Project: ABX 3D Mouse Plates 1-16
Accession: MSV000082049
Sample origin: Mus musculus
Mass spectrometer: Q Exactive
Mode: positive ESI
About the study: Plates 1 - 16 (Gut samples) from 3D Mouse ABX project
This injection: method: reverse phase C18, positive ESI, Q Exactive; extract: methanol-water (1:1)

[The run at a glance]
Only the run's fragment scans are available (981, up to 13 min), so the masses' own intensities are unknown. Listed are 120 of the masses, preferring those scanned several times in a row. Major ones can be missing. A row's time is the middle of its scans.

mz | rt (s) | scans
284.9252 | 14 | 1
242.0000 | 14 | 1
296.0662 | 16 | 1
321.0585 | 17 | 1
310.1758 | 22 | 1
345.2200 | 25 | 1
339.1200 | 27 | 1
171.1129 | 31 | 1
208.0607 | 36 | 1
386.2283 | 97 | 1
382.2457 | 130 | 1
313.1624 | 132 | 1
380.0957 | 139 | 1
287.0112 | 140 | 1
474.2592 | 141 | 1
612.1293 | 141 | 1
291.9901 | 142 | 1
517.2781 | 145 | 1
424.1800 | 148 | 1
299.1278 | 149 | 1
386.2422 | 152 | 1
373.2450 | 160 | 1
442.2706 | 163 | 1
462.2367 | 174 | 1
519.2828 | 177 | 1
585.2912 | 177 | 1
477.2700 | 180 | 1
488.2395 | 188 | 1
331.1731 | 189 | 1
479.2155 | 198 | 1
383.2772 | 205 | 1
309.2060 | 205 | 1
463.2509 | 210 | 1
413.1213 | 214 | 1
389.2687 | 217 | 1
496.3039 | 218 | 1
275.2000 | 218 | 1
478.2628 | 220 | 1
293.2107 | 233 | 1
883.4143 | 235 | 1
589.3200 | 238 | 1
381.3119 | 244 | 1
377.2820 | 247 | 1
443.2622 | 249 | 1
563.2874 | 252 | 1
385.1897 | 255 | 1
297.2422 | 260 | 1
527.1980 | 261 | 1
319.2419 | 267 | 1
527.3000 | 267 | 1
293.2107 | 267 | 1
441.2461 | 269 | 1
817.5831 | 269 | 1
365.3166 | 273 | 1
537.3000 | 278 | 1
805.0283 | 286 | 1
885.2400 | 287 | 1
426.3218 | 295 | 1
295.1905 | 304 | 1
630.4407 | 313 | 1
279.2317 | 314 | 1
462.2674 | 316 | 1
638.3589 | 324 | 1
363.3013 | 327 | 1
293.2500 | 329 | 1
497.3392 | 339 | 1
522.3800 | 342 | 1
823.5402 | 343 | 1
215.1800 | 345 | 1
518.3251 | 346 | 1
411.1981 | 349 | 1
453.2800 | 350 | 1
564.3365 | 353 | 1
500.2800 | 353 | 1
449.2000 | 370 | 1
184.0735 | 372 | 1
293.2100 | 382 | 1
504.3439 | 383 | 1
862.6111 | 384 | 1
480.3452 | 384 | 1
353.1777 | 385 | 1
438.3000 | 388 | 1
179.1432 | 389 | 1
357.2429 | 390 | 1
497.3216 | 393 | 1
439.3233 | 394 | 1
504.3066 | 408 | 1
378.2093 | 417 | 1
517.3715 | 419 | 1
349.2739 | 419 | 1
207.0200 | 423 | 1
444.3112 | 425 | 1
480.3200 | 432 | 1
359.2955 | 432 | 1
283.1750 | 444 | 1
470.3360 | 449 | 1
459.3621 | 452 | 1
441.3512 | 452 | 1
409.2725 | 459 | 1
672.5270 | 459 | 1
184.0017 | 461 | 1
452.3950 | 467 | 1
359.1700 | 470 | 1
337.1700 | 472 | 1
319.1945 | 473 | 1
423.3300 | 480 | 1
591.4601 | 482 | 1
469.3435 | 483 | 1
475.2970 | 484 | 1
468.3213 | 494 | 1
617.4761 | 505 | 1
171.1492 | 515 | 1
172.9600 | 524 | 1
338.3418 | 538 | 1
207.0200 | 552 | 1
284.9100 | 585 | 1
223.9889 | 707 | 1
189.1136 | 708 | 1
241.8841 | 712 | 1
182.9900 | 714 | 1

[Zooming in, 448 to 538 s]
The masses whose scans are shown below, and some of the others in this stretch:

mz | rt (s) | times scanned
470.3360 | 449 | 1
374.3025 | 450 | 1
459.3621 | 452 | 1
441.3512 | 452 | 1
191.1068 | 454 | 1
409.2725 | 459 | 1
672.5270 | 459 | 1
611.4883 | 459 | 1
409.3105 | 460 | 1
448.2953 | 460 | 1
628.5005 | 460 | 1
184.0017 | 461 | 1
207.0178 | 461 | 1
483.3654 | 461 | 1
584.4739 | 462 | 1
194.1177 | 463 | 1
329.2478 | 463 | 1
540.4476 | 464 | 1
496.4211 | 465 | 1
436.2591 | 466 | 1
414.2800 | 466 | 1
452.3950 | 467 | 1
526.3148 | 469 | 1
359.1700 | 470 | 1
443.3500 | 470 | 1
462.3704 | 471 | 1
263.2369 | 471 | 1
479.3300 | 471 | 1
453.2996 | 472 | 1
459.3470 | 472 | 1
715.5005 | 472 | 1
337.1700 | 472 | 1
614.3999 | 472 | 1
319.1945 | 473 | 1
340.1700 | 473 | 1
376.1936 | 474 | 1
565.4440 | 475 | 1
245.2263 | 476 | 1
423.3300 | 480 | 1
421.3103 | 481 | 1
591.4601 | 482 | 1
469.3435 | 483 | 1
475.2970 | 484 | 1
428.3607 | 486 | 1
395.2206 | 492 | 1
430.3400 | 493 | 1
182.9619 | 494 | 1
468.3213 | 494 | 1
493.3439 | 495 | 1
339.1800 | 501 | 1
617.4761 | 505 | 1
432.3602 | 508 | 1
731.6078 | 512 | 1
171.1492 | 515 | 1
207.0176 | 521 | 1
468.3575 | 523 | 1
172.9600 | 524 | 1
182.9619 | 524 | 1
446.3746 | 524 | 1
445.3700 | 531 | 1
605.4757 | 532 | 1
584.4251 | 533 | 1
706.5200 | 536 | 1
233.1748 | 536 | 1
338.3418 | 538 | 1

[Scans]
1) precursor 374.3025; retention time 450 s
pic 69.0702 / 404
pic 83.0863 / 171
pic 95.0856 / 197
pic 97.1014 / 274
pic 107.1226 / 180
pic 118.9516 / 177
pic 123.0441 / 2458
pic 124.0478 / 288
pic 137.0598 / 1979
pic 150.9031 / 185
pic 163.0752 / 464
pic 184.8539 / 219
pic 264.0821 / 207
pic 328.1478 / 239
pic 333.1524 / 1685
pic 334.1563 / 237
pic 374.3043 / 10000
The ion is C22H41NNaO2+. Another ion of the same compound would help confirm this.
Annotated peaks:
  69.0702: C5H9+
  83.0863: C6H11+
  95.0856: C7H11+
  97.1014: C7H13+
  123.0441: C7H7O2+
  137.0598: C8H9O2+
  374.3043: C22H41NNaO2+ precursor

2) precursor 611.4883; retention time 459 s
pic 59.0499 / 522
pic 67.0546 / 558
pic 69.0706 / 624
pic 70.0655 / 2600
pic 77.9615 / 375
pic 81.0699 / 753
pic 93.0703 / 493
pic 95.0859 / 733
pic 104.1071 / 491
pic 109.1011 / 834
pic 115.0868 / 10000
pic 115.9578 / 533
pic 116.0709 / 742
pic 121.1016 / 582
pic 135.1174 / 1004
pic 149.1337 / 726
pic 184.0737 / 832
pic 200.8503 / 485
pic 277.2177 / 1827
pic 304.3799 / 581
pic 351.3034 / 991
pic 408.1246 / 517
Low-mass fragments fit 135.1174 C10H15+, 121.1016 C9H13+, 116.0709 C5H10NO2+, 115.0868 C5H11N2O+, 109.1011 C8H13+, 95.0859 C7H11+, 81.0699 C6H9+, 70.0655 C4H8N+, 69.0706 C5H9+, 67.0546 C5H7+, 59.0499 C3H7O+.

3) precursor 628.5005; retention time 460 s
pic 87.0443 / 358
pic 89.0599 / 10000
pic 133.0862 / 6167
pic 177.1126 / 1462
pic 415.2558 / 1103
Tentatively CCCCCCCCCCCCCCOCCOCCOCCOCCOCCOCCOCCOCCOCCO or a related isomer (C32H66O10, [M+NH4]+). Likely class: Organooxygen compounds.
Annotated peaks:
  89.0599: C4H9O2+
  133.0862: C6H13O3+
  177.1126: C8H17O4+
  415.2558: C18H39O10+

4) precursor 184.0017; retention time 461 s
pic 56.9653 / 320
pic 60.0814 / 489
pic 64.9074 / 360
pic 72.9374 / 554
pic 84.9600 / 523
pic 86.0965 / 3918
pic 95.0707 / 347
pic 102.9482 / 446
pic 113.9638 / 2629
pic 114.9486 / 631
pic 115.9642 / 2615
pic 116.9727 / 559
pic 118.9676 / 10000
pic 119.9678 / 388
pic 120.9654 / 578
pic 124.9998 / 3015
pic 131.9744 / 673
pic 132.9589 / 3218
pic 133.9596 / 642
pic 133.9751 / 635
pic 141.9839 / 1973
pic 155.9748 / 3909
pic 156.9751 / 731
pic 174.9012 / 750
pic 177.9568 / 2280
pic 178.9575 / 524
Reads as inorganic or metal-containing ion.

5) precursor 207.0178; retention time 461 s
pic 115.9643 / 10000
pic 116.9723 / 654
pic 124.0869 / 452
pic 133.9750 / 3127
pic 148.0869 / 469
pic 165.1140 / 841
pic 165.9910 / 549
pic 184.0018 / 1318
Reads as inorganic or metal-containing ion. This scan alone may not settle the call.

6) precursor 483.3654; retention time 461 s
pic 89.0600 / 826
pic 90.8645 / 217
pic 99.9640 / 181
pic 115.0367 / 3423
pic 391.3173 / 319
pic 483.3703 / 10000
Candidate ion formulas, none certain: C26H52NaO6+ 0.11. Low-mass fragments fit 89.0600 C4H9O2+.

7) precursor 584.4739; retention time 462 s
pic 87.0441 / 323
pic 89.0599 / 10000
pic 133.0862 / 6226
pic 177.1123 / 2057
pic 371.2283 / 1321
Tentatively CCCCCCCCCCCCCCOCCOCCOCCOCCOCCOCCOCCOCCO or a related isomer (C30H62O9, [M+NH4]+). Likely class: Organooxygen compounds.
Annotated peaks:
  89.0599: C4H9O2+
  133.0862: C6H13O3+
  177.1123: C8H17O4+
  371.2283: C16H35O9+

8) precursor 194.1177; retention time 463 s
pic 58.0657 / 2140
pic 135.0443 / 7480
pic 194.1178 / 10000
Tentatively (4-carboxyphenyl)methyl-trimethylazanium, C[N+](C)(C)Cc1ccc(C(=O)O)cc1 (C11H16NO2, [M]+).
Structure candidates for C11H16NO2 [M]+, most likely first:
  (4-carboxyphenyl)methyl-trimethylazanium, C[N+](C)(C)Cc1ccc(C(=O)O)cc1, p=0.58
  (3-carboxyphenyl)methyl-trimethylazanium, C[N+](C)(C)Cc1cccc(C(=O)O)c1, p=0.06
  none of these, p=0.36
Annotated peaks:
  58.0657: C3H8N+
  135.0443: C8H7O2+ (C3H9N lost)
  194.1178: C11H16NO2+ precursor

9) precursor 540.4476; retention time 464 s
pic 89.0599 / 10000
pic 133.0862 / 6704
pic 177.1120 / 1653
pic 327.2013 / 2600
Tentatively CCCCCCCCCCCCCCOCCOCCOCCOCCOCCOCCOCCO or a related isomer (C28H58O8, [M+NH4]+). Likely class: Organooxygen compounds.
Annotated peaks:
  327.2013: C14H31O8+

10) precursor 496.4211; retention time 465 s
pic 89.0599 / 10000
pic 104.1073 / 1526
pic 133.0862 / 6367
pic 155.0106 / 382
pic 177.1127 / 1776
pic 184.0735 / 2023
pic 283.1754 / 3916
Likely formula C26H54O7 ([M+NH4]+, ion C26H58NO7+).
Annotated peaks:
  283.1754: C12H27O7+

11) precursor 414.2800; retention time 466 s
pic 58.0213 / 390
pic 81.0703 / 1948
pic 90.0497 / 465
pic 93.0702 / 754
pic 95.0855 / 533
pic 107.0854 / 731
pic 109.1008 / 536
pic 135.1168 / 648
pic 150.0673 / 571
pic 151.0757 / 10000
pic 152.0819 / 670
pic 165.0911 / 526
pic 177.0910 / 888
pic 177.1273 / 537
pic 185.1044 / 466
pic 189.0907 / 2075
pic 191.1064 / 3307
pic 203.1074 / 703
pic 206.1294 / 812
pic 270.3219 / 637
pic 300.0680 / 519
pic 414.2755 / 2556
Low-mass fragments fit 135.1168 C10H15+, 109.1008 C8H13+, 107.0854 C8H11+, 95.0855 C7H11+, 93.0702 C7H9+, 81.0703 C6H9+.

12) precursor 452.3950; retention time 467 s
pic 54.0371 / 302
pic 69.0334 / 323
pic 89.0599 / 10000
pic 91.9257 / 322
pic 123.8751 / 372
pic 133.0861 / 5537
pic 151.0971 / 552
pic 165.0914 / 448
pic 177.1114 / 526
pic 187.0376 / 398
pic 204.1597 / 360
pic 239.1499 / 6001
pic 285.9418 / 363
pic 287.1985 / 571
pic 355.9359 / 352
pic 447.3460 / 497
[M+NH4]+ of C24H50O6; probably CCCCCCCCCCCCCCOCCOCCOCCOCCOCCO or a near isomer. Likely class: Organooxygen compounds.
Annotated peaks:
  151.0971: C6H15O4+
  165.0914: C10H13O2+
  239.1499: C10H23O6+

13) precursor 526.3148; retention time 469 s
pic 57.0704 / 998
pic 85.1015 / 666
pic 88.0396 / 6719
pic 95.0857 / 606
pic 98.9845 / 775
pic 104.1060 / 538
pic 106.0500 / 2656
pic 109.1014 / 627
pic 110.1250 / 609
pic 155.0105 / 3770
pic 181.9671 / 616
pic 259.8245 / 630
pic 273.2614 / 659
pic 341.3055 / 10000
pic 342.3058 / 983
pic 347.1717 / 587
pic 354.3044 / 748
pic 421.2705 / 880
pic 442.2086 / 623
Tentatively the lipid LPS 18:0 (C24H48NO9P, [M+H]+).
Annotated peaks:
  57.0704: C4H9+
  85.1015: C6H13+
  88.0396: C3H6NO2+
  95.0857: C7H11+
  98.9845: H4O4P+
  106.0500: C3H8NO3+
  109.1014: C8H13+
  155.0105: C3H8O5P+
  341.3055: C21H41O3+
  421.2705: C21H42O6P+

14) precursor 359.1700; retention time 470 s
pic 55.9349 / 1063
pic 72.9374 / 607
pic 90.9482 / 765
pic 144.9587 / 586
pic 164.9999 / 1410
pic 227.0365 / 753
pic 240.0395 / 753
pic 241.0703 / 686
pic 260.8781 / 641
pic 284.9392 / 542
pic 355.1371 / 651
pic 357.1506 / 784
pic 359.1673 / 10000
Likely iron adduct ion: FeC17H35O2S+. This scan alone may not settle the call.

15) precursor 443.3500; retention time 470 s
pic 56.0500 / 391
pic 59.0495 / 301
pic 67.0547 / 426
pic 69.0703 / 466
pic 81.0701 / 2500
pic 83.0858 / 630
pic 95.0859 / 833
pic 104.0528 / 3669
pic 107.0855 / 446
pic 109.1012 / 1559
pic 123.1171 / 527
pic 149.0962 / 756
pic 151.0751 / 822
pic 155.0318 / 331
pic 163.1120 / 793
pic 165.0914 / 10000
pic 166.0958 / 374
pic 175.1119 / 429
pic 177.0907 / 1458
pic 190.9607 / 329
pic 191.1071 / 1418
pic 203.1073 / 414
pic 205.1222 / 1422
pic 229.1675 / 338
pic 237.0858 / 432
The ion is C29H47O3+. Likely class: Prenol lipids.
Structure candidates, most likely first:
  13'-carboxy-alpha-tocopherol, Cc1c(C)c2c(c(C)c1O)CCC(C)(CCCC(C)CCCC(C)CCCC(C)C(=O)O)O2 as [M+H-H2O]+, p=0.08
  CC(C=O)=CCCC(C)CCCC(C)CCCC1(C)CCc2c(C)c(O)c(C)c(C)c2O1 as [M+H]+ (in silico), p=0.03
  none of these, p=0.89
Annotated peaks:
  67.0547: C5H7+
  69.0703: C5H9+
  81.0701: C6H9+
  83.0858: C6H11+
  95.0859: C7H11+
  107.0855: C8H11+
  109.1012: C8H13+
  123.1171: C9H15+
  149.0962: C10H13O+
  151.0751: C9H11O2+
  163.1120: C11H15O+
  165.0914: C10H13O2+
  175.1119: C12H15O+
  177.0907: C11H13O2+
  191.1071: C12H15O2+
  203.1073: C13H15O2+
  205.1222: C13H17O2+

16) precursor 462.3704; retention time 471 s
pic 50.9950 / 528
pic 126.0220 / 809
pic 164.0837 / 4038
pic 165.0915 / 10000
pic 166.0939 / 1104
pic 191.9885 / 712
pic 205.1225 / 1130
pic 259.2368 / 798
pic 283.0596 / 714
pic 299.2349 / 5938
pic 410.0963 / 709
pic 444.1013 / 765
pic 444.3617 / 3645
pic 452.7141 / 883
Candidate ion formulas, none certain: C27H48N3O3+ 0.20. Neutral losses: H2O to 444.3617.

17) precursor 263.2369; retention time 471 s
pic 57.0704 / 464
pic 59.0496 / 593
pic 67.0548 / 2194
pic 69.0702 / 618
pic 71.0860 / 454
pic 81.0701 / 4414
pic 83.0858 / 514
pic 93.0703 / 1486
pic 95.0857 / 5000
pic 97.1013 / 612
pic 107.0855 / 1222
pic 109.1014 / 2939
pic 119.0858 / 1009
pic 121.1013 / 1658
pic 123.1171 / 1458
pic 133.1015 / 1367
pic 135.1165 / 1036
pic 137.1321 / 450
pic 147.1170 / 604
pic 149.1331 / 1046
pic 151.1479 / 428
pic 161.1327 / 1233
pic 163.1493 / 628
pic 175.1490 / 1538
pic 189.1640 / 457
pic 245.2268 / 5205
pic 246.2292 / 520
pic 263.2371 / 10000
The ion is C18H31O+. Likely class: Fatty Acyls.
Annotated peaks:
  57.0704: C4H9+
  59.0496: C3H7O+
  67.0548: C5H7+
  69.0702: C5H9+
  71.0860: C5H11+
  81.0701: C6H9+
  83.0858: C6H11+
  93.0703: C7H9+
  95.0857: C7H11+
  97.1013: C7H13+
  107.0855: C8H11+
  109.1014: C8H13+
  119.0858: C9H11+
  121.1013: C9H13+
  123.1171: C9H15+
  133.1015: C10H13+
  135.1165: C10H15+
  137.1321: C10H17+
  147.1170: C11H15+
  149.1331: C11H17+
  151.1479: C11H19+
  161.1327: C12H17+
  163.1493: C12H19+
  175.1490: C13H19+ (C5H12O lost)
  189.1640: C14H21+ (C4H10O lost)
  245.2268: C18H29+ (H2O lost)
  263.2371: C18H31O+ precursor

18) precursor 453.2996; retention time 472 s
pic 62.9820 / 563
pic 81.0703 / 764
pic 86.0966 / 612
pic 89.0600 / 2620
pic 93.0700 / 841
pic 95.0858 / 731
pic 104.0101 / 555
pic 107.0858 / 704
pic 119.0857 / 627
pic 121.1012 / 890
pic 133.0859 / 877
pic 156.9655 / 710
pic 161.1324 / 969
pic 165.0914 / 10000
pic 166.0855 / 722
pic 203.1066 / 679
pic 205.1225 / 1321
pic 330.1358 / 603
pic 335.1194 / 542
Ion formula probably C29H41O4+.
Annotated peaks:
  81.0703: C6H9+
  93.0700: C7H9+
  95.0858: C7H11+
  107.0858: C8H11+
  119.0857: C9H11+
  121.1012: C9H13+
  161.1324: C12H17+
  165.0914: C10H13O2+
  203.1066: C13H15O2+
  205.1225: C13H17O2+

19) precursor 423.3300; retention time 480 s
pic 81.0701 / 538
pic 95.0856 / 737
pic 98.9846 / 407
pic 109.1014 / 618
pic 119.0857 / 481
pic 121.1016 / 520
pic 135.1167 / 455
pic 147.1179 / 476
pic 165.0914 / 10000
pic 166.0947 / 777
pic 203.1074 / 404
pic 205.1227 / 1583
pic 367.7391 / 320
Candidate ion formulas, none certain: C22H47O7+ 0.15. Low-mass fragments fit 121.1016 C9H13+, 109.1014 C8H13+, 95.0856 C7H11+, 81.0701 C6H9+.

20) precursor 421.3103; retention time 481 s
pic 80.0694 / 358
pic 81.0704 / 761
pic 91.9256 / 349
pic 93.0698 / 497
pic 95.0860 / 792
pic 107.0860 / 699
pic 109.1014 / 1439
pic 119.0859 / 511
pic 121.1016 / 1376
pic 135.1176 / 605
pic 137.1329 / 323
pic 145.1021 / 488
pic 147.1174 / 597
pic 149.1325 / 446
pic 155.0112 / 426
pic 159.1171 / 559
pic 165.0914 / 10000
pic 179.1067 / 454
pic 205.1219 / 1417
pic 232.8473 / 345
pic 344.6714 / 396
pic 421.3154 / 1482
The ion is C29H41O2+.
Structure candidates, most likely first:
  CC(C)=CCCC(C)=CC=CC(C)=CC=CC1(C)CCc2c(C)c(O)c(C)c(C)c2O1 as [M+H]+, p=0.19
  COc1cc(C)c(OC)c(CC=C(C)CC(O)C=C(C)CCC=C(C)C(O)CC=C(C)C)c1 as [M+H-2H2O]+ (in silico), p=0.08
  none of these, p=0.73
Annotated peaks:
  81.0704: C6H9+
  93.0698: C7H9+
  95.0860: C7H11+
  107.0860: C8H11+
  109.1014: C8H13+
  119.0859: C9H11+
  121.1016: C9H13+
  135.1176: C10H15+
  145.1021: C11H13+
  147.1174: C11H15+
  149.1325: C11H17+
  159.1171: C12H15+
  165.0914: C10H13O2+
  179.1067: C11H15O2+
  205.1219: C13H17O2+
  421.3154: C29H41O2+ precursor

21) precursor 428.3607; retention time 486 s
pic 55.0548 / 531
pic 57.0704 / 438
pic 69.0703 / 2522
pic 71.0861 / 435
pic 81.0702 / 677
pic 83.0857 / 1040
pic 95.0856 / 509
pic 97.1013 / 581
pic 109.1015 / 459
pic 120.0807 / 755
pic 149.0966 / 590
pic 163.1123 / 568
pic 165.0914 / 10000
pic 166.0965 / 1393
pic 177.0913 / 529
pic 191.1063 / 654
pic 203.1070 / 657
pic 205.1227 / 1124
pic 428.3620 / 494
Low-mass fragments fit 163.1123 C11H15O+, 149.0966 C10H13O+, 120.0807 C8H10N+, 97.1013 C7H13+, 95.0856 C7H11+, 83.0857 C6H11+, 81.0702 C6H9+, 69.0703 C5H9+, 55.0548 C4H7+.

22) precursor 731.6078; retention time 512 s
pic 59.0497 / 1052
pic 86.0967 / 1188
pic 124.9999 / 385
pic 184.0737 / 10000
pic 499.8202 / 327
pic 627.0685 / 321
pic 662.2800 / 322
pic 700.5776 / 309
Level 3: SM 36:1;O2 | C41H83N2O6P | [M+H]+.
Annotated peaks:
  59.0497: C3H7O+
  86.0967: C5H12N+
  184.0737: C5H15NO4P+

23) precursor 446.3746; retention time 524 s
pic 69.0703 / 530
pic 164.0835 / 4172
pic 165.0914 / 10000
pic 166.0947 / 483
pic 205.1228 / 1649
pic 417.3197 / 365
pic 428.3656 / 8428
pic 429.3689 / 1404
Best formula C27H47N3O2 as [M+H]+; not identified further.
Annotated peaks:
  69.0703: C5H9+
  164.0835: C10H12O2+•
  165.0914: C10H13O2+
  205.1228: C13H17O2+
  428.3656: C27H46N3O+ (H2O lost)

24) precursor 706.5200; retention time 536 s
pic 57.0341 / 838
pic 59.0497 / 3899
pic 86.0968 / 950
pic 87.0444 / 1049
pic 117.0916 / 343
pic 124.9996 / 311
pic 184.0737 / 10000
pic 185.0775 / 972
Low-mass fragments fit 87.0444 C4H7O2+, 86.0968 C5H12N+, 59.0497 C3H7O+, 57.0341 C3H5O+.

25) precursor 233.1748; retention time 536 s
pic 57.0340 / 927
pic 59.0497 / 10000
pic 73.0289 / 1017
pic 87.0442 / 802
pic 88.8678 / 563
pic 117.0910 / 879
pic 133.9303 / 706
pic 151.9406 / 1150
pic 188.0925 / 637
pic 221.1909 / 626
The ion is C12H25O4+.
Structure candidates, most likely first:
  Tetrapropylene glycol, CC(O)COC(C)COC(C)COC(C)CO as [M+H-H2O]+, p=0.11
  3-[3-(3-prop-2-enoxypropoxy)propoxy]propan-1-ol, C=CCOCCCOCCCOCCCO as [M+H]+, p=0.08
  C=CCOCC(C)OCC(C)OCC(C)O as [M+H]+, p=0.04
  none of these, p=0.77
Annotated peaks:
  57.0340: C3H5O+
  59.0497: C3H7O+
  73.0289: C3H5O2+
  87.0442: C4H7O2+
  117.0910: C6H13O2+

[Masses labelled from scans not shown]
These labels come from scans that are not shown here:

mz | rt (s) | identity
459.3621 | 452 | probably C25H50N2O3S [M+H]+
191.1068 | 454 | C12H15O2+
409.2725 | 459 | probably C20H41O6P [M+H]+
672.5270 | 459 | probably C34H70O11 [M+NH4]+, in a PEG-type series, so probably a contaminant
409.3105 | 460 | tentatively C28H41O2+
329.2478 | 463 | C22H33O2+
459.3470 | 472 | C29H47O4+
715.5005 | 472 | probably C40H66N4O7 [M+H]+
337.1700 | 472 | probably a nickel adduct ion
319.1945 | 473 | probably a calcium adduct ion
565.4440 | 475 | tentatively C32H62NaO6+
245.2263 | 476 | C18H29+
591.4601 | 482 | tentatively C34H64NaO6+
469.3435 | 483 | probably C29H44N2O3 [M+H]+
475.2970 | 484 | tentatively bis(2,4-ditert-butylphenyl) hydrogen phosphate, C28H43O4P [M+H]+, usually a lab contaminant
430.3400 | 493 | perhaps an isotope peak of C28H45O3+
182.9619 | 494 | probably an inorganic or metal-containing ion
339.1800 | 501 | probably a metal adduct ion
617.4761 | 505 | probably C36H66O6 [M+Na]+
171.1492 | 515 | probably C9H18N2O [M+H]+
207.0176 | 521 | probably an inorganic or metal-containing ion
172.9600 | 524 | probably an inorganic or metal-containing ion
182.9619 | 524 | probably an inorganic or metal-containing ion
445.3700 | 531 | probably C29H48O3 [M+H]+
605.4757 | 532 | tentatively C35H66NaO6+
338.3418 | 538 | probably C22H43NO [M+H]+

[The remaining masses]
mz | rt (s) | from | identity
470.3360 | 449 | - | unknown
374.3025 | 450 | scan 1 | probably C22H41NNaO2+
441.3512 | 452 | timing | probably [M+H-H2O]+ of the molecule that gives 459.3621 (C25H50N2O3S)
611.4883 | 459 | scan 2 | unknown
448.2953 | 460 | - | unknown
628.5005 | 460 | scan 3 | tentatively CCCCCCCCCCCCCCOCCOCCOCCOCCOCCOCCOCCOCCOCCO or an isomer, C32H66O10 [M+NH4]+, usually a lab contaminant
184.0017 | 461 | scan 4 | probably an inorganic or metal-containing ion
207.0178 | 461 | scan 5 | probably an inorganic or metal-containing ion
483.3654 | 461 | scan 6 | unknown
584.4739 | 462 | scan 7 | tentatively CCCCCCCCCCCCCCOCCOCCOCCOCCOCCOCCOCCOCCO or an isomer, C30H62O9 [M+NH4]+, usually a lab contaminant
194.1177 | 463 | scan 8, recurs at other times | tentatively (4-carboxyphenyl)methyl-trimethylazanium, C11H16NO2 [M]+, usually a lab contaminant (perhaps background, or a peak's tail)
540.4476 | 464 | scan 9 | tentatively CCCCCCCCCCCCCCOCCOCCOCCOCCOCCOCCOCCO or an isomer, C28H58O8 [M+NH4]+, usually a lab contaminant
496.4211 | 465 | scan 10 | probably C26H54O7 [M+NH4]+, in a PEG-type series, so probably a contaminant
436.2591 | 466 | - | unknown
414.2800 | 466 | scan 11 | unknown
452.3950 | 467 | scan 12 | likely CCCCCCCCCCCCCCOCCOCCOCCOCCOCCO or an isomer, C24H50O6 [M+NH4]+, usually a lab contaminant
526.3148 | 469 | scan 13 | tentatively LPS 18:0, C24H48NO9P [M+H]+
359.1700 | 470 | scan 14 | probably an iron adduct ion
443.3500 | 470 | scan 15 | C29H47O3+
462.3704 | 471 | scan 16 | unknown
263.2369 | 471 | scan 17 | C18H31O+
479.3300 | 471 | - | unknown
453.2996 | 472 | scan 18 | tentatively C29H41O4+
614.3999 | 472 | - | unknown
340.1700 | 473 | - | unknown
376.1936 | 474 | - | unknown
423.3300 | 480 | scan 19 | unknown
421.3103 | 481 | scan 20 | C29H41O2+
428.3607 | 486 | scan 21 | unknown
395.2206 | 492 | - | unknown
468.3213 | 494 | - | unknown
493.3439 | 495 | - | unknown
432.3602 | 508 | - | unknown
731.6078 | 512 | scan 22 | SM 36:1;O2, C41H83N2O6P [M+H]+
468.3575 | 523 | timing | probably [M+Na]+ of the molecule that gives 446.3746 (C27H47N3O2)
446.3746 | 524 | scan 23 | probably C27H47N3O2 [M+H]+
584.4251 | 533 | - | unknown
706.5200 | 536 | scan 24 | unknown
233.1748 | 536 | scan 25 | C12H25O4+

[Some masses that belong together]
- At 452 s, 2 masses probably come from one molecule, C25H50N2O3S: 459.3621 [M+H]+ and 441.3512 [M+H-H2O]+.
- At 524 s, 2 masses probably come from one molecule, C27H47N3O2: 446.3746 [M+H]+ and 468.3575 [M+Na]+.